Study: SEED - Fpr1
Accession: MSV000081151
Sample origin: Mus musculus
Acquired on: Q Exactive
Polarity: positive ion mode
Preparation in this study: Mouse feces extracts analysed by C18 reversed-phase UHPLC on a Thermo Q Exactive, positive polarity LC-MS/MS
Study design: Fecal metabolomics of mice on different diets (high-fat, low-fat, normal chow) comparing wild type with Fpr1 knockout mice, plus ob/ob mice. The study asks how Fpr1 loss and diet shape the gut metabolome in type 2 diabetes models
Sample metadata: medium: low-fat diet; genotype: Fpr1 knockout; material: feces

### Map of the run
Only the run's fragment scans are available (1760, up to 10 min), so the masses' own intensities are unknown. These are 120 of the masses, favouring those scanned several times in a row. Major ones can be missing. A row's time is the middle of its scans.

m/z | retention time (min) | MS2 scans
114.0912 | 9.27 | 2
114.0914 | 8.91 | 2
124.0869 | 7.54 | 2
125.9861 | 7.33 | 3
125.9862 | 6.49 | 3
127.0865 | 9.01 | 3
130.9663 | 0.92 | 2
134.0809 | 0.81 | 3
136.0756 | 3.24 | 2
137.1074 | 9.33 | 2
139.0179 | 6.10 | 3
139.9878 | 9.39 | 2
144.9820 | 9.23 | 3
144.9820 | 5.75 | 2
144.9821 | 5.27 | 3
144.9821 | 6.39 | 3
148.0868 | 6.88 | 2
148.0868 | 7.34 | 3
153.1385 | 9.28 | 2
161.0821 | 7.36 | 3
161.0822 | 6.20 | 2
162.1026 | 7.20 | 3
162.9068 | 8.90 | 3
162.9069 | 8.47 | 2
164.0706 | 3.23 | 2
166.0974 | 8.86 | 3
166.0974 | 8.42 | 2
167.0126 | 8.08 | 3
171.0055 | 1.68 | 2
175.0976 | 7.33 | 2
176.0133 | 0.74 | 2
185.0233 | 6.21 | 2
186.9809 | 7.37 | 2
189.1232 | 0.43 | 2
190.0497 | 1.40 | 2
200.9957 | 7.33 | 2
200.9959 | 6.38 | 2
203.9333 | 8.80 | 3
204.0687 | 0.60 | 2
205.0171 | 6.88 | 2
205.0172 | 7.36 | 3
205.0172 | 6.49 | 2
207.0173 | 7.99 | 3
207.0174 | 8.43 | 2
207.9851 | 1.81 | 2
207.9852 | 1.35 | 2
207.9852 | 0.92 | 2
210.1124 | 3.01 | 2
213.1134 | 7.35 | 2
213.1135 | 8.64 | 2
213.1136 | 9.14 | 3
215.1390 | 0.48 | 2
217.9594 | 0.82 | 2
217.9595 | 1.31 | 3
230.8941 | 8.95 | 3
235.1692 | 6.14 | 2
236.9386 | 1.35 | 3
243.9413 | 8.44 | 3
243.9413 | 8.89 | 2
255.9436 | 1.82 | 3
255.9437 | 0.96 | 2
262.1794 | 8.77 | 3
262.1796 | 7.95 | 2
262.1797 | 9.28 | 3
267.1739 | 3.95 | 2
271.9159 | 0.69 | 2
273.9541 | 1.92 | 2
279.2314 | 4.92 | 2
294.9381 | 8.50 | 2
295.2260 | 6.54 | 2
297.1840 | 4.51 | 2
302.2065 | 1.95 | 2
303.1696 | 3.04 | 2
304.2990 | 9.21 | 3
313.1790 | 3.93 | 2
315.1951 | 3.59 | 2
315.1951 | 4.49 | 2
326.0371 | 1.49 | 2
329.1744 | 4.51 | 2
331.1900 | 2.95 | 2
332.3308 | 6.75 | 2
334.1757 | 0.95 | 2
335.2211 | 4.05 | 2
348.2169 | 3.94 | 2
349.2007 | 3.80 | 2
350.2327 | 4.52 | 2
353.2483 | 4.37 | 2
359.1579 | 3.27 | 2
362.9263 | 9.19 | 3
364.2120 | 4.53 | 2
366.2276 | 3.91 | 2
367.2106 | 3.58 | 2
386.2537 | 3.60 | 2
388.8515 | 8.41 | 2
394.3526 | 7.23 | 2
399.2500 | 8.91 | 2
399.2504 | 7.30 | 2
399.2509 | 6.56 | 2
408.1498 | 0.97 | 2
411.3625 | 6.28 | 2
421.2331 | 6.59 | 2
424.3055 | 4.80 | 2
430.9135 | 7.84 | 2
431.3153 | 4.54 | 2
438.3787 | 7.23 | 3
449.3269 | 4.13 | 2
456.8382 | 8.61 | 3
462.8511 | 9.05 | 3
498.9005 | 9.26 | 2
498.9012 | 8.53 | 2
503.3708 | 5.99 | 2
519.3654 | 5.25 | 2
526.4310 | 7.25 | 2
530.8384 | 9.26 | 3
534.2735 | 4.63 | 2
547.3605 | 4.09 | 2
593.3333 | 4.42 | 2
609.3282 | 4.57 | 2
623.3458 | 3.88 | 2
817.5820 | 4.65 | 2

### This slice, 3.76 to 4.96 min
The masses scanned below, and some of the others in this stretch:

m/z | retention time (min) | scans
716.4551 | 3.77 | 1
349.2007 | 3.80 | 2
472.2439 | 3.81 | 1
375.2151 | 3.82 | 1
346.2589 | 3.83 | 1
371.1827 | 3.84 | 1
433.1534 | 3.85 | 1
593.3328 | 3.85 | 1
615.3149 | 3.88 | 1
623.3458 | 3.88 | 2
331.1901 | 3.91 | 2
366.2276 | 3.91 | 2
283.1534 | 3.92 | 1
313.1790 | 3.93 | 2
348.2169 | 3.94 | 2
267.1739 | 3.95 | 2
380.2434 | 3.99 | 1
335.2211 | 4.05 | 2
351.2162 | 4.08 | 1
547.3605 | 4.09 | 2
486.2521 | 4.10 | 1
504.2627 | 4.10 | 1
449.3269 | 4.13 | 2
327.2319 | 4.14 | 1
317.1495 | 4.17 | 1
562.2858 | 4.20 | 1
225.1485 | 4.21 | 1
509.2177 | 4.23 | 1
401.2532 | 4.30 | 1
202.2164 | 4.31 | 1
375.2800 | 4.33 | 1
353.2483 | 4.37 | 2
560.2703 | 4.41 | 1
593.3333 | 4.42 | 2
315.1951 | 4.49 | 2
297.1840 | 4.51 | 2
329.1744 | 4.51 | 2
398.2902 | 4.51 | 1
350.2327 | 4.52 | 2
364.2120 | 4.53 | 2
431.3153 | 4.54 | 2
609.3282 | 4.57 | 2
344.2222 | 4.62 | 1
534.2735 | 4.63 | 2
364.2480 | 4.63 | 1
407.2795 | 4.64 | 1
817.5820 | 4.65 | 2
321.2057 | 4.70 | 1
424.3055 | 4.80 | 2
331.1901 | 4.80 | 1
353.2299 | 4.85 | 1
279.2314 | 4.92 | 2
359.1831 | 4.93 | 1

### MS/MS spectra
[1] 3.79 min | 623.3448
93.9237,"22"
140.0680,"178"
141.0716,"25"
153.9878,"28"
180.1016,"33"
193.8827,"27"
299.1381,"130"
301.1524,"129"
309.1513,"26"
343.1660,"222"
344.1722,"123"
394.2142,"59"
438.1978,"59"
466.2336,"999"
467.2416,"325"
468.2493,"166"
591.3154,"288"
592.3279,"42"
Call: Ion formula probably C34H47N4O7+. Confidence 0.66.
Assigned peaks:
- m/z 591.3154 C33H43N4O6+
- m/z 468.2493 C26H34N3O5+
- m/z 466.2336 C26H32N3O5+
- m/z 344.1722 C19H24N2O4+•
- m/z 343.1660 C19H23N2O4+
- m/z 301.1524 C14H23NO6+•
- m/z 299.1381 C17H19N2O3+

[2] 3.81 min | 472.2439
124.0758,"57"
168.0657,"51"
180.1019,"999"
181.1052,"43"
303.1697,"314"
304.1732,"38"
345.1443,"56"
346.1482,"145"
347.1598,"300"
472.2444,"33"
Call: Low-mass fragments fit 168.0657 C8H10NO3+, 124.0758 C7H10NO+.

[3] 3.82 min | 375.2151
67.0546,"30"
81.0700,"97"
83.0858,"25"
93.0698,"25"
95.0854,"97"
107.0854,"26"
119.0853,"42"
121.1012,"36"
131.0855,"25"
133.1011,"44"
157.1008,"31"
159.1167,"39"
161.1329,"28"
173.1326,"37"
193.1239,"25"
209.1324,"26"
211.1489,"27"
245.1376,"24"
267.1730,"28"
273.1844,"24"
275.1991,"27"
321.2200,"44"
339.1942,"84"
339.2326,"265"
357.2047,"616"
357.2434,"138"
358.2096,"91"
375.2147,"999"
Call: C20H32NaO5+; most likely C20H32O5 as [M+Na]+. No structure assigned. A better scan would help confirm this. Confidence 0.79.
Assigned peaks:
- m/z 375.2147 C20H32NaO5+ (precursor)
- m/z 357.2047 C20H30NaO4+
- m/z 275.1991 C16H28NaO2+
- m/z 267.1730 C17H24NaO+
- m/z 173.1326 C13H17+
- m/z 161.1329 C12H17+
- m/z 159.1167 C12H15+
- m/z 157.1008 C12H13+
- m/z 133.1011 C10H13+
- m/z 131.0855 C10H11+
- m/z 121.1012 C9H13+
- m/z 119.0853 C9H11+
- m/z 107.0854 C8H11+
- m/z 95.0854 C7H11+
- m/z 93.0698 C7H9+
- m/z 83.0858 C6H11+
- m/z 81.0700 C6H9+
- m/z 67.0546 C5H7+
Chance of each structure for C20H32O5 [M+Na]+:
- Prostaglandin H2, CCCCCC(O)C=CC1C2CC(OO2)C1CC=CCCCC(=O)O (0.26)
- Grayanotoxin II, C=C1C2CCC3C(O)C2(CC(O)C2(O)C1CC(O)C2(C)C)CC3(C)O (0.04)
- CC(C)C1CC2C3(C)CC4(O)OC(C5C(C)C(O)CC53O)C2(O)C14C (0.03)
- something else (0.67)

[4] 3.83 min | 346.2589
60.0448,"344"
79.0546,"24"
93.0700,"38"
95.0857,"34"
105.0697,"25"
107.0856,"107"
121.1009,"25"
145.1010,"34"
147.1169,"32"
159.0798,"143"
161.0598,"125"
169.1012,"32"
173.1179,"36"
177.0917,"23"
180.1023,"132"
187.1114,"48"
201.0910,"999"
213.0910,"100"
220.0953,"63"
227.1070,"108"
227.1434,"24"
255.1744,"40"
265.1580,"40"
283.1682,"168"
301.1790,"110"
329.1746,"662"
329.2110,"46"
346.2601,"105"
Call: The ion is C18H36NO5+. A better scan would help confirm this. Much of the strong signal is not assigned to this ion.

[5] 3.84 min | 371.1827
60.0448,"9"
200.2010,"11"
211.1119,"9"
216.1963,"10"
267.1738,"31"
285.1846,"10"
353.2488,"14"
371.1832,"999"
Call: Ion formula probably C20H28NaO5+. A better scan would help confirm this. Confidence 0.90.
Assigned peaks:
- m/z 371.1832 C20H28NaO5+ (precursor)
- m/z 285.1846 C19H25O2+
- m/z 267.1738 C19H23O+
- m/z 211.1119 C15H15O+

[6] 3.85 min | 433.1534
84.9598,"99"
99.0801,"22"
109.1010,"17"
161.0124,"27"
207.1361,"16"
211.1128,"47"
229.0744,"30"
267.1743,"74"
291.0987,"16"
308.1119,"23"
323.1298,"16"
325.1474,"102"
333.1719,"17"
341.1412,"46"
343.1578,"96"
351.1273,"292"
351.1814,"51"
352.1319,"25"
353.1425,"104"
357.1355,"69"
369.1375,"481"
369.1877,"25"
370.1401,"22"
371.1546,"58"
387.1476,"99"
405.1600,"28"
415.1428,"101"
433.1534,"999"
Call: Ranked ion formulas (unconfirmed): C20H25N4O5S+ 0.59. Top candidate: [M+H]+ of C20H24N4O5S. Assuming C20H25N4O5S+: peaks explained: 415.1428 C20H23N4O4S+, 405.1600 C19H25N4O4S+, 387.1476 C19H23N4O3S+, 371.1546 C19H23N4O2S+, 369.1375 C19H21N4O2S+, 351.1814 C20H23N4O2+, 343.1578 C18H23N4OS+, 229.0744 C8H13N4O2S+, 99.0801 C6H11O+. Neutral losses: H2O to 415.1428, CH2O2 to 387.1476, CH2O2 + H2O to 369.1375.

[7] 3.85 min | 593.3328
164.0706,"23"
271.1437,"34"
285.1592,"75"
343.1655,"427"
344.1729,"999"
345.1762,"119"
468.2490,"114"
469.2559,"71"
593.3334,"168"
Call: C33H45N4O6+; most likely C33H44N4O6 as [M+H]+. No structure assigned. Confidence 0.74. Likely class: Tetrapyrroles and derivatives.
Assigned peaks:
- m/z 593.3334 C33H45N4O6+ (precursor)
- m/z 468.2490 C26H34N3O5+
- m/z 344.1729 C19H24N2O4+•
- m/z 343.1655 C19H23N2O4+
- m/z 285.1592 C17H21N2O2+
Chance of each structure for C33H44N4O6 [M+H]+:
- CCC1=C(C)C(Cc2[nH]c(C=C3N=C(CC4NC(=O)C(C)C4CC)C(C)=C3CCC(=O)O)c(CCC(=O)O)c2C)NC1=O (in silico) (0.16)
- something else (0.84)

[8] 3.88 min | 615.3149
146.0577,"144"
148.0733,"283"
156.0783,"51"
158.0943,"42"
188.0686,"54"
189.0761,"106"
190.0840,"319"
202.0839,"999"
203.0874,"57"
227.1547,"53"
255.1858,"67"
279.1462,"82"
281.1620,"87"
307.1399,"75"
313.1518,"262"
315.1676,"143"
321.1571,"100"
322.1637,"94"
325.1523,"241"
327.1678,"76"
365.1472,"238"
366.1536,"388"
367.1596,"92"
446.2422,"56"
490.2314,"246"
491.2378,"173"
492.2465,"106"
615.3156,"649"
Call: Appears at about the same time as scan 7, and the two masses fit one molecule, C33H44N4O6, as [M+H]+ there and [M+Na]+ here. Tentatively Urobilinogen, CCC1=C(C)C(Cc2[nH]c(Cc3[nH]c(CC4NC(=O)C(C)=C4CC)c(C)c3CCC(=O)O)c(CCC(=O)O)c2C)NC1=O (C33H44N4O6, [M+Na]+). Confidence 0.64. Likely class: Tetrapyrroles and derivatives.
Assigned peaks:
- m/z 615.3156 C33H44N4NaO6+ (precursor)
- m/z 492.2465 C26H35N3NaO5+
- m/z 491.2378 C26H34N3NaO5+•
- m/z 490.2314 C26H33N3NaO5+
- m/z 325.1523 C17H22N2NaO3+
- m/z 307.1399 C14H19N4O4+
- m/z 255.1858 C17H23N2+
- m/z 227.1547 C15H19N2+
- m/z 202.0839 C10H13NNaO2+
- m/z 190.0840 C9H13NNaO2+
- m/z 189.0761 C8H13O5+
- m/z 188.0686 C9H11NNaO2+
- m/z 158.0943 C9H13NNa+
- m/z 156.0783 C9H11NNa+
- m/z 148.0733 C7H11NNaO+
- m/z 146.0577 C7H9NNaO+
Chance of each structure for C33H44N4O6 [M+Na]+:
- Urobilinogen, CCC1=C(C)C(Cc2[nH]c(Cc3[nH]c(CC4NC(=O)C(C)=C4CC)c(C)c3CCC(=O)O)c(CCC(=O)O)c2C)NC1=O (0.64)
- CCC1=C(C)C(Cc2[nH]c(Cc3[nH]c(CC4NC(=O)C(CC)=C4C)c(C)c3CCC(=O)O)c(CCC(=O)O)c2C)NC1=O (0.04)
- something else (0.32)

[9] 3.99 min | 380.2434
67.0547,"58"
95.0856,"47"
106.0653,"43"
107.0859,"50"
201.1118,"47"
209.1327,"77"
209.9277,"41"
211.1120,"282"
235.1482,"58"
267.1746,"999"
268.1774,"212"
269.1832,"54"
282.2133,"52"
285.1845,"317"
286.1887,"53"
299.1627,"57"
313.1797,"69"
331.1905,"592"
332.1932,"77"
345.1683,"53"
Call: Ion formula probably C21H34NO5+. Confidence 0.79.
Assigned peaks:
- m/z 331.1905 C20H27O4+
- m/z 313.1797 C20H25O3+
- m/z 285.1845 C19H25O2+
- m/z 267.1746 C19H23O+
- m/z 235.1482 C18H19+
- m/z 209.1327 C16H17+
- m/z 201.1118 C10H17O4+
- m/z 107.0859 C8H11+
- m/z 95.0856 C7H11+
- m/z 67.0547 C5H7+

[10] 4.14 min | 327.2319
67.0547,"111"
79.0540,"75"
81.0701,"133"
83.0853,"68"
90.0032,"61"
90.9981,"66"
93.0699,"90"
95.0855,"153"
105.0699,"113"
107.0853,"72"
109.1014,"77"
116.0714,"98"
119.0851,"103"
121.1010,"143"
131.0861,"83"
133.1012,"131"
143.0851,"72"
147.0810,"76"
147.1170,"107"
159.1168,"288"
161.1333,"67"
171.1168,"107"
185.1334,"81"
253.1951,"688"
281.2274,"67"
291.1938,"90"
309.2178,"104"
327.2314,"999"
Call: The ion is C22H31O2+. Confidence 0.99.
Assigned peaks:
- m/z 327.2314 C22H31O2+ (precursor)
- m/z 281.2274 C21H29+
- m/z 253.1951 C19H25+
- m/z 185.1334 C14H17+
- m/z 171.1168 C13H15+
- m/z 161.1333 C12H17+
- m/z 159.1168 C12H15+
- m/z 147.1170 C11H15+
- m/z 147.0810 C10H11O+
- m/z 143.0851 C11H11+
- m/z 133.1012 C10H13+
- m/z 131.0861 C10H11+
- m/z 121.1010 C9H13+
- m/z 119.0851 C9H11+
- m/z 109.1014 C8H13+
- m/z 107.0853 C8H11+
- m/z 105.0699 C8H9+
- m/z 95.0855 C7H11+
- m/z 93.0699 C7H9+
- m/z 83.0853 C6H11+
- m/z 81.0701 C6H9+
- m/z 79.0540 C6H7+
- m/z 67.0547 C5H7+

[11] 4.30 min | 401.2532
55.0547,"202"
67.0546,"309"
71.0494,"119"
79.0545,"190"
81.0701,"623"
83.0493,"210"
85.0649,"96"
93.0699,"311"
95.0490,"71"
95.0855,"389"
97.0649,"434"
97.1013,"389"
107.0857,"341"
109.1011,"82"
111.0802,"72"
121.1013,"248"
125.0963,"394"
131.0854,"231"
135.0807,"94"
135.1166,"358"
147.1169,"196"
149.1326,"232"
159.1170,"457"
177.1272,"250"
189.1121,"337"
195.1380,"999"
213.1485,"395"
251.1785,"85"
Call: C21H37O7+; most likely C21H36O7 as [M+H]+. No structure assigned. Confidence 0.85.
Assigned peaks:
- m/z 251.1785 C19H23+
- m/z 213.1485 C12H21O3+
- m/z 195.1380 C12H19O2+
- m/z 189.1121 C9H17O4+
- m/z 177.1272 C12H17O+
- m/z 159.1170 C12H15+
- m/z 149.1326 C11H17+
- m/z 147.1169 C11H15+
- m/z 135.1166 C10H15+
- m/z 135.0807 C9H11O+
- m/z 131.0854 C10H11+
- m/z 125.0963 C8H13O+
- m/z 121.1013 C9H13+
- m/z 111.0802 C7H11O+
- m/z 109.1011 C8H13+
- m/z 107.0857 C8H11+
- m/z 97.1013 C7H13+
- m/z 97.0649 C6H9O+
- m/z 95.0855 C7H11+
- m/z 95.0490 C6H7O+
- m/z 93.0699 C7H9+
- m/z 85.0649 C5H9O+
- m/z 83.0493 C5H7O+
- m/z 81.0701 C6H9+
- m/z 79.0545 C6H7+
- m/z 71.0494 C4H7O+
- m/z 67.0546 C5H7+
- m/z 55.0547 C4H7+

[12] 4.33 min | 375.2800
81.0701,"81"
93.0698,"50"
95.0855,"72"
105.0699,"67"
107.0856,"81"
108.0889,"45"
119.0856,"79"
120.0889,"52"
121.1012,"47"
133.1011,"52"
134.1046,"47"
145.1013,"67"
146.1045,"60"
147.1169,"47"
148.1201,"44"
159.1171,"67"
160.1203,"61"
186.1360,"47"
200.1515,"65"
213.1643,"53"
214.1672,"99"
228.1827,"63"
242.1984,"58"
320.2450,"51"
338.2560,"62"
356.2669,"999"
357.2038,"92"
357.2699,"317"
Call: Low-mass fragments fit 159.1171 C12H15+, 145.1013 C11H13+, 133.1011 C10H13+, 119.0856 C9H11+, 107.0856 C8H11+, 105.0699 C8H9+, 95.0855 C7H11+, 93.0698 C7H9+, 81.0701 C6H9+.

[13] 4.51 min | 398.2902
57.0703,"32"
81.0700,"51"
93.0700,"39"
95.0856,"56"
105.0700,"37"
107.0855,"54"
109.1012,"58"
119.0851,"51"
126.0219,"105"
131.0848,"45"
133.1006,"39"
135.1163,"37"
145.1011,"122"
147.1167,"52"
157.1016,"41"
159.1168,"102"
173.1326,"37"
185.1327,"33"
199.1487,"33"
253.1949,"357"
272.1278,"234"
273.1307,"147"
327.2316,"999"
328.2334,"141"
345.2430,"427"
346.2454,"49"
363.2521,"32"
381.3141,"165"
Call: C22H40NO5+; most likely C22H36O5 as [M+NH4]+. No structure assigned. Confidence 0.94. Likely class: Steroids and steroid derivatives.
Assigned peaks:
- m/z 345.2430 C22H33O3+
- m/z 327.2316 C22H31O2+
- m/z 253.1949 C19H25+
- m/z 159.1168 C12H15+
- m/z 157.1016 C12H13+
- m/z 147.1167 C11H15+
- m/z 145.1011 C11H13+
- m/z 131.0848 C10H11+
- m/z 119.0851 C9H11+
- m/z 109.1012 C8H13+
- m/z 107.0855 C8H11+
- m/z 95.0856 C7H11+
- m/z 81.0700 C6H9+
Chance of each structure for C22H36O5 [M+NH4]+:
- Bisnorcholic acid, CC(C(=O)O)C1CCC2C3C(O)CC4CC(O)CCC4(C)C3CC(O)C12C (0.40)
- Dinoravicholic acid, CC(C(=O)O)C1C(O)CC2C3C(O)CC4CC(O)CCC4(C)C3CCC21C (0.08)
- Dinorhyocholic acid, CC(C(=O)O)C1CCC2C3C(O)C(O)C4CC(O)CCC4(C)C3CCC12C (0.05)
- something else (0.47)

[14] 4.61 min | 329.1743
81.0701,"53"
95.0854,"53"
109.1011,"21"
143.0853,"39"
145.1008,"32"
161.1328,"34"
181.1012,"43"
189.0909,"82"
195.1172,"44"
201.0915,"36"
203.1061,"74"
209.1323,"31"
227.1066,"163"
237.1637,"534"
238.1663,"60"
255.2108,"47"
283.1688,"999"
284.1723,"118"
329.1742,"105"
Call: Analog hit: Gibberellin A12 | C=C1CC23CC1CCC2C1(C)CCCC(C)(C(=O)O)C1C3C(=O)O | [M+H]+ | delta -4.0313 | -H4. So [M+H]+ of C20H24O4. Suggests four fewer hydrogens (two more double bonds or rings). The link is tentative.
Assigned peaks:
- m/z 329.1742 C20H25O4+ (precursor)
- m/z 283.1688 C19H23O2+
- m/z 237.1637 C18H21+
- m/z 227.1066 C15H15O2+
- m/z 209.1323 C16H17+
- m/z 195.1172 C15H15+
- m/z 189.0909 C12H13O2+
- m/z 181.1012 C14H13+
- m/z 161.1328 C12H17+
- m/z 145.1008 C11H13+
- m/z 143.0853 C11H11+
- m/z 109.1011 C8H13+
- m/z 95.0854 C7H11+
- m/z 81.0701 C6H9+

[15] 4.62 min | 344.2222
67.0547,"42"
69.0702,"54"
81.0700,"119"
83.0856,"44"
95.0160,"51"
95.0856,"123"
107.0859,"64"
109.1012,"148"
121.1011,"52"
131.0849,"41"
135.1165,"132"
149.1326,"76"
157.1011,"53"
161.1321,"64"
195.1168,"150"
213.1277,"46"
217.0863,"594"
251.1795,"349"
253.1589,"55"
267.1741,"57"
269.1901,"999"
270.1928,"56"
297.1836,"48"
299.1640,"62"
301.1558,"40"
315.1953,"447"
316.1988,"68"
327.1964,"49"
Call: Ion formula probably C21H30NO3+. Confidence 0.78.
Assigned peaks:
- m/z 327.1964 C21H27O3+
- m/z 315.1953 C20H27O3+
- m/z 299.1640 C19H23O3+
- m/z 269.1901 C19H25O+
- m/z 267.1741 C19H23O+
- m/z 253.1589 C18H21O+
- m/z 251.1795 C19H23+
- m/z 217.0863 C13H13O3+
- m/z 213.1277 C15H17O+
- m/z 195.1168 C15H15+
- m/z 161.1321 C12H17+
- m/z 157.1011 C12H13+
- m/z 149.1326 C11H17+
- m/z 135.1165 C10H15+
- m/z 131.0849 C10H11+
- m/z 121.1011 C9H13+
- m/z 109.1012 C8H13+
- m/z 107.0859 C8H11+
- m/z 95.0856 C7H11+
- m/z 83.0856 C6H11+
- m/z 81.0700 C6H9+
- m/z 69.0702 C5H9+
- m/z 67.0547 C5H7+

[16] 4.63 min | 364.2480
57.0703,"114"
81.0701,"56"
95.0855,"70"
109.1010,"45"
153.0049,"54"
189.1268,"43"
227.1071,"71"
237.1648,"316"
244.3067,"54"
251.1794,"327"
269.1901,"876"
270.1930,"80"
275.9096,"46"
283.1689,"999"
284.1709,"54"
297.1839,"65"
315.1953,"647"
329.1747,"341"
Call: The ion is C21H34NO4+. Confidence 0.99. Likely class: Prenol lipids.
Assigned peaks:
- m/z 315.1953 C20H27O3+
- m/z 297.1839 C20H25O2+
- m/z 283.1689 C19H23O2+
- m/z 269.1901 C19H25O+
- m/z 251.1794 C19H23+
- m/z 237.1648 C18H21+
- m/z 189.1268 C13H17O+
- m/z 109.1010 C8H13+
- m/z 95.0855 C7H11+
- m/z 81.0701 C6H9+
- m/z 57.0703 C4H9+

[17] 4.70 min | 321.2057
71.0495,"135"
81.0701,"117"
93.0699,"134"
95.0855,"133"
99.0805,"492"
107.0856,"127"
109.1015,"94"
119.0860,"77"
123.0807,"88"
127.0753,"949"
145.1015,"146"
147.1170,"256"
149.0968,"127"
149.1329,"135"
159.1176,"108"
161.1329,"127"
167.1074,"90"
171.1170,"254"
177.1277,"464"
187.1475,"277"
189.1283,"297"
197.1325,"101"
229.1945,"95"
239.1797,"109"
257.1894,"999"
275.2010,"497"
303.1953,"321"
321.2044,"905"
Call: C19H29O4+; most likely C19H28O4 as [M+H]+. No structure assigned. Confidence 0.71.
Assigned peaks:
- m/z 321.2044 C19H29O4+ (precursor)
- m/z 303.1953 C19H27O3+
- m/z 275.2010 C18H27O2+
- m/z 257.1894 C18H25O+
- m/z 239.1797 C18H23+
- m/z 229.1945 C17H25+
- m/z 189.1283 C13H17O+
- m/z 187.1475 C14H19+
- m/z 177.1277 C12H17O+
- m/z 171.1170 C13H15+
- m/z 167.1074 C10H15O2+
- m/z 161.1329 C12H17+
- m/z 159.1176 C12H15+
- m/z 149.1329 C11H17+
- m/z 149.0968 C10H13O+
- m/z 147.1170 C11H15+
- m/z 145.1015 C11H13+
- m/z 127.0753 C7H11O2+
- m/z 123.0807 C8H11O+
- m/z 119.0860 C9H11+
- m/z 109.1015 C8H13+
- m/z 107.0856 C8H11+
- m/z 99.0805 C6H11O+
- m/z 95.0855 C7H11+
- m/z 93.0699 C7H9+
- m/z 81.0701 C6H9+
- m/z 71.0495 C4H7O+

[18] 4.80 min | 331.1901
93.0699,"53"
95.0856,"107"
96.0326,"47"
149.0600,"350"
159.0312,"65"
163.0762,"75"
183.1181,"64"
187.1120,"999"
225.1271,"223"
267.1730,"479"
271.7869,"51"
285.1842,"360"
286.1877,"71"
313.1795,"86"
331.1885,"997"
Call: C20H27O4+; most likely C20H26O4 as [M+H]+. No structure assigned. Confidence 0.77. Likely class: Prenol lipids.
Assigned peaks:
- m/z 331.1885 C20H27O4+ (precursor)
- m/z 313.1795 C20H25O3+
- m/z 285.1842 C19H25O2+
- m/z 225.1271 C16H17O+
- m/z 187.1120 C13H15O+
- m/z 163.0762 C10H11O2+
- m/z 149.0600 C9H9O2+
- m/z 95.0856 C7H11+
- m/z 93.0699 C7H9+
Chance of each structure for C20H26O4 [M+H]+:
- 15-Hydroxy-7-oxodehydroabietic acid, CC(C)(O)c1ccc2c(c1)C(=O)CC1C(C)(C(=O)O)CCCC21C (0.13)
- CC(C)c1ccc2c(c1)C(=O)CC1C(C)(C(=O)O)CCC(O)C21C (0.10)
- CC(C)c1ccc2c(c1)C(=O)CC1C(C)(C(=O)O)CC(O)CC21C (in silico) (0.06)
- CC(C)c1ccc2c(c1)C(=O)CC1C(CO)(C(=O)O)CCCC21C (in silico) (0.04)
- something else (0.67)

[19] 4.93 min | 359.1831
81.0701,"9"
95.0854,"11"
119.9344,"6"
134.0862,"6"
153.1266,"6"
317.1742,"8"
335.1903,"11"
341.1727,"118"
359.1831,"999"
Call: C19H28NaO5+; most likely C19H28O5 as [M+Na]+. No structure assigned. Confidence 0.91.
Assigned peaks:
- m/z 359.1831 C19H28NaO5+ (precursor)
- m/z 341.1727 C19H26NaO4+
- m/z 317.1742 C19H25O4+
- m/z 153.1266 C10H17O+
- m/z 95.0854 C7H11+
- m/z 81.0701 C6H9+

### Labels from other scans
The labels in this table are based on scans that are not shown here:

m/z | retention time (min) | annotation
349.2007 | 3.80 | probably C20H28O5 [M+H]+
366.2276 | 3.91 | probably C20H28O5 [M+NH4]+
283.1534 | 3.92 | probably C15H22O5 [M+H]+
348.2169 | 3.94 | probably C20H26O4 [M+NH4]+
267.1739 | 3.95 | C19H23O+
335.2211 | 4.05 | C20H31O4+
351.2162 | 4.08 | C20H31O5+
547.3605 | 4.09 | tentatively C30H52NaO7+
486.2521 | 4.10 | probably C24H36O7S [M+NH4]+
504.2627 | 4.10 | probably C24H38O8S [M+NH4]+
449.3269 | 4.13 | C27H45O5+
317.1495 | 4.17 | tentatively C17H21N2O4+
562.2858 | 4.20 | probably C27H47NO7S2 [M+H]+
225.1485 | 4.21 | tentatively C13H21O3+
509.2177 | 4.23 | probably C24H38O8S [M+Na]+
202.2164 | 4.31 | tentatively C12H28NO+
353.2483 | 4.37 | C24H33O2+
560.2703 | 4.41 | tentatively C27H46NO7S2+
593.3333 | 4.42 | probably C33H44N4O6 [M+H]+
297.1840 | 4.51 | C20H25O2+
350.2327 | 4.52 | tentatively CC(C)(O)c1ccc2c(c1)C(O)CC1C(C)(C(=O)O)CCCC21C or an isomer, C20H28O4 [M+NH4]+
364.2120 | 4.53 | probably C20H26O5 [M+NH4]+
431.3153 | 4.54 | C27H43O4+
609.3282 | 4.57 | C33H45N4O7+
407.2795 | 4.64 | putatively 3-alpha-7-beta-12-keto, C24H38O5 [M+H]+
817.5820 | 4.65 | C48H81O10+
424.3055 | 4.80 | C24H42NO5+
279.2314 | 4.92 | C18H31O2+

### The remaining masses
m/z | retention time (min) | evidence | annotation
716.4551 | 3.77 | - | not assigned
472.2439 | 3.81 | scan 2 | not assigned
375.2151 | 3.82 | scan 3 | probably C20H32O5 [M+Na]+
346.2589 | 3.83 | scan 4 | probably C18H36NO5+ (the spectrum may be mixed)
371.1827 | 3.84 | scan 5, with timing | probably [M+Na]+ of the molecule that gives 349.2007 (C20H28O5)
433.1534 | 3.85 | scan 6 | not assigned
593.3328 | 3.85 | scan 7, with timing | probably [M+H]+ of the molecule that gives 615.3149 (tentatively Urobilinogen)
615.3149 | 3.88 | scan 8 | tentatively Urobilinogen, C33H44N4O6 [M+Na]+
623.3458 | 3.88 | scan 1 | tentatively C34H47N4O7+
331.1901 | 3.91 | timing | probably [M+H-H2O]+ of the molecule that gives 366.2276 (C20H28O5)
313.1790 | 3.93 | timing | probably [M+H-2H2O]+ of the molecule that gives 366.2276 (C20H28O5)
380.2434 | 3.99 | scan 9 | tentatively C21H34NO5+
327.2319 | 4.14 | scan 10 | C22H31O2+
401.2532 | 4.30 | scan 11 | probably C21H36O7 [M+H]+
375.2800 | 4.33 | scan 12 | not assigned
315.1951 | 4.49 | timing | probably [M+H-H2O]+ of the molecule that gives 350.2327 (C20H28O4)
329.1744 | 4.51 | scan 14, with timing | probably [M+H-H2O]+ of the molecule that gives 364.2120 (C20H26O5)
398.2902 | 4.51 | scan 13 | probably C22H36O5 [M+NH4]+
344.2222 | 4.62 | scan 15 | tentatively C21H30NO3+
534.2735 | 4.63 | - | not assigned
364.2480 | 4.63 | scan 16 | C21H34NO4+
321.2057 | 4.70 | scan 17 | probably C19H28O4 [M+H]+
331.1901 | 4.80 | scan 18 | probably C20H26O4 [M+H]+
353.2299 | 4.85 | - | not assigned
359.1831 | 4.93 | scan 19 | probably C19H28O5 [M+Na]+

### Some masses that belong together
- At 3.80 min, 2 masses probably come from one molecule, C20H28O5: 349.2007 [M+H]+ and 371.1827 [M+Na]+.
- At 3.88 min, 2 masses probably come from one molecule, tentatively Urobilinogen (C33H44N4O6): 615.3149 [M+Na]+ and 593.3328 [M+H]+.
- At 3.91 min, 3 masses probably come from one molecule, C20H28O5: 366.2276 [M+NH4]+, 331.1901 [M+H-H2O]+ and 313.1790 [M+H-2H2O]+.
- At 4.52 min, 2 masses probably come from one molecule, tentatively CC(C)(O)c1ccc2c(c1)C(O)CC1C(C)(C(=O)O)CCCC21C or an isomer (C20H28O4): 350.2327 [M+NH4]+ and 315.1951 [M+H-H2O]+.
- At 4.53 min, 2 masses probably come from one molecule, C20H26O5: 364.2120 [M+NH4]+ and 329.1744 [M+H-H2O]+.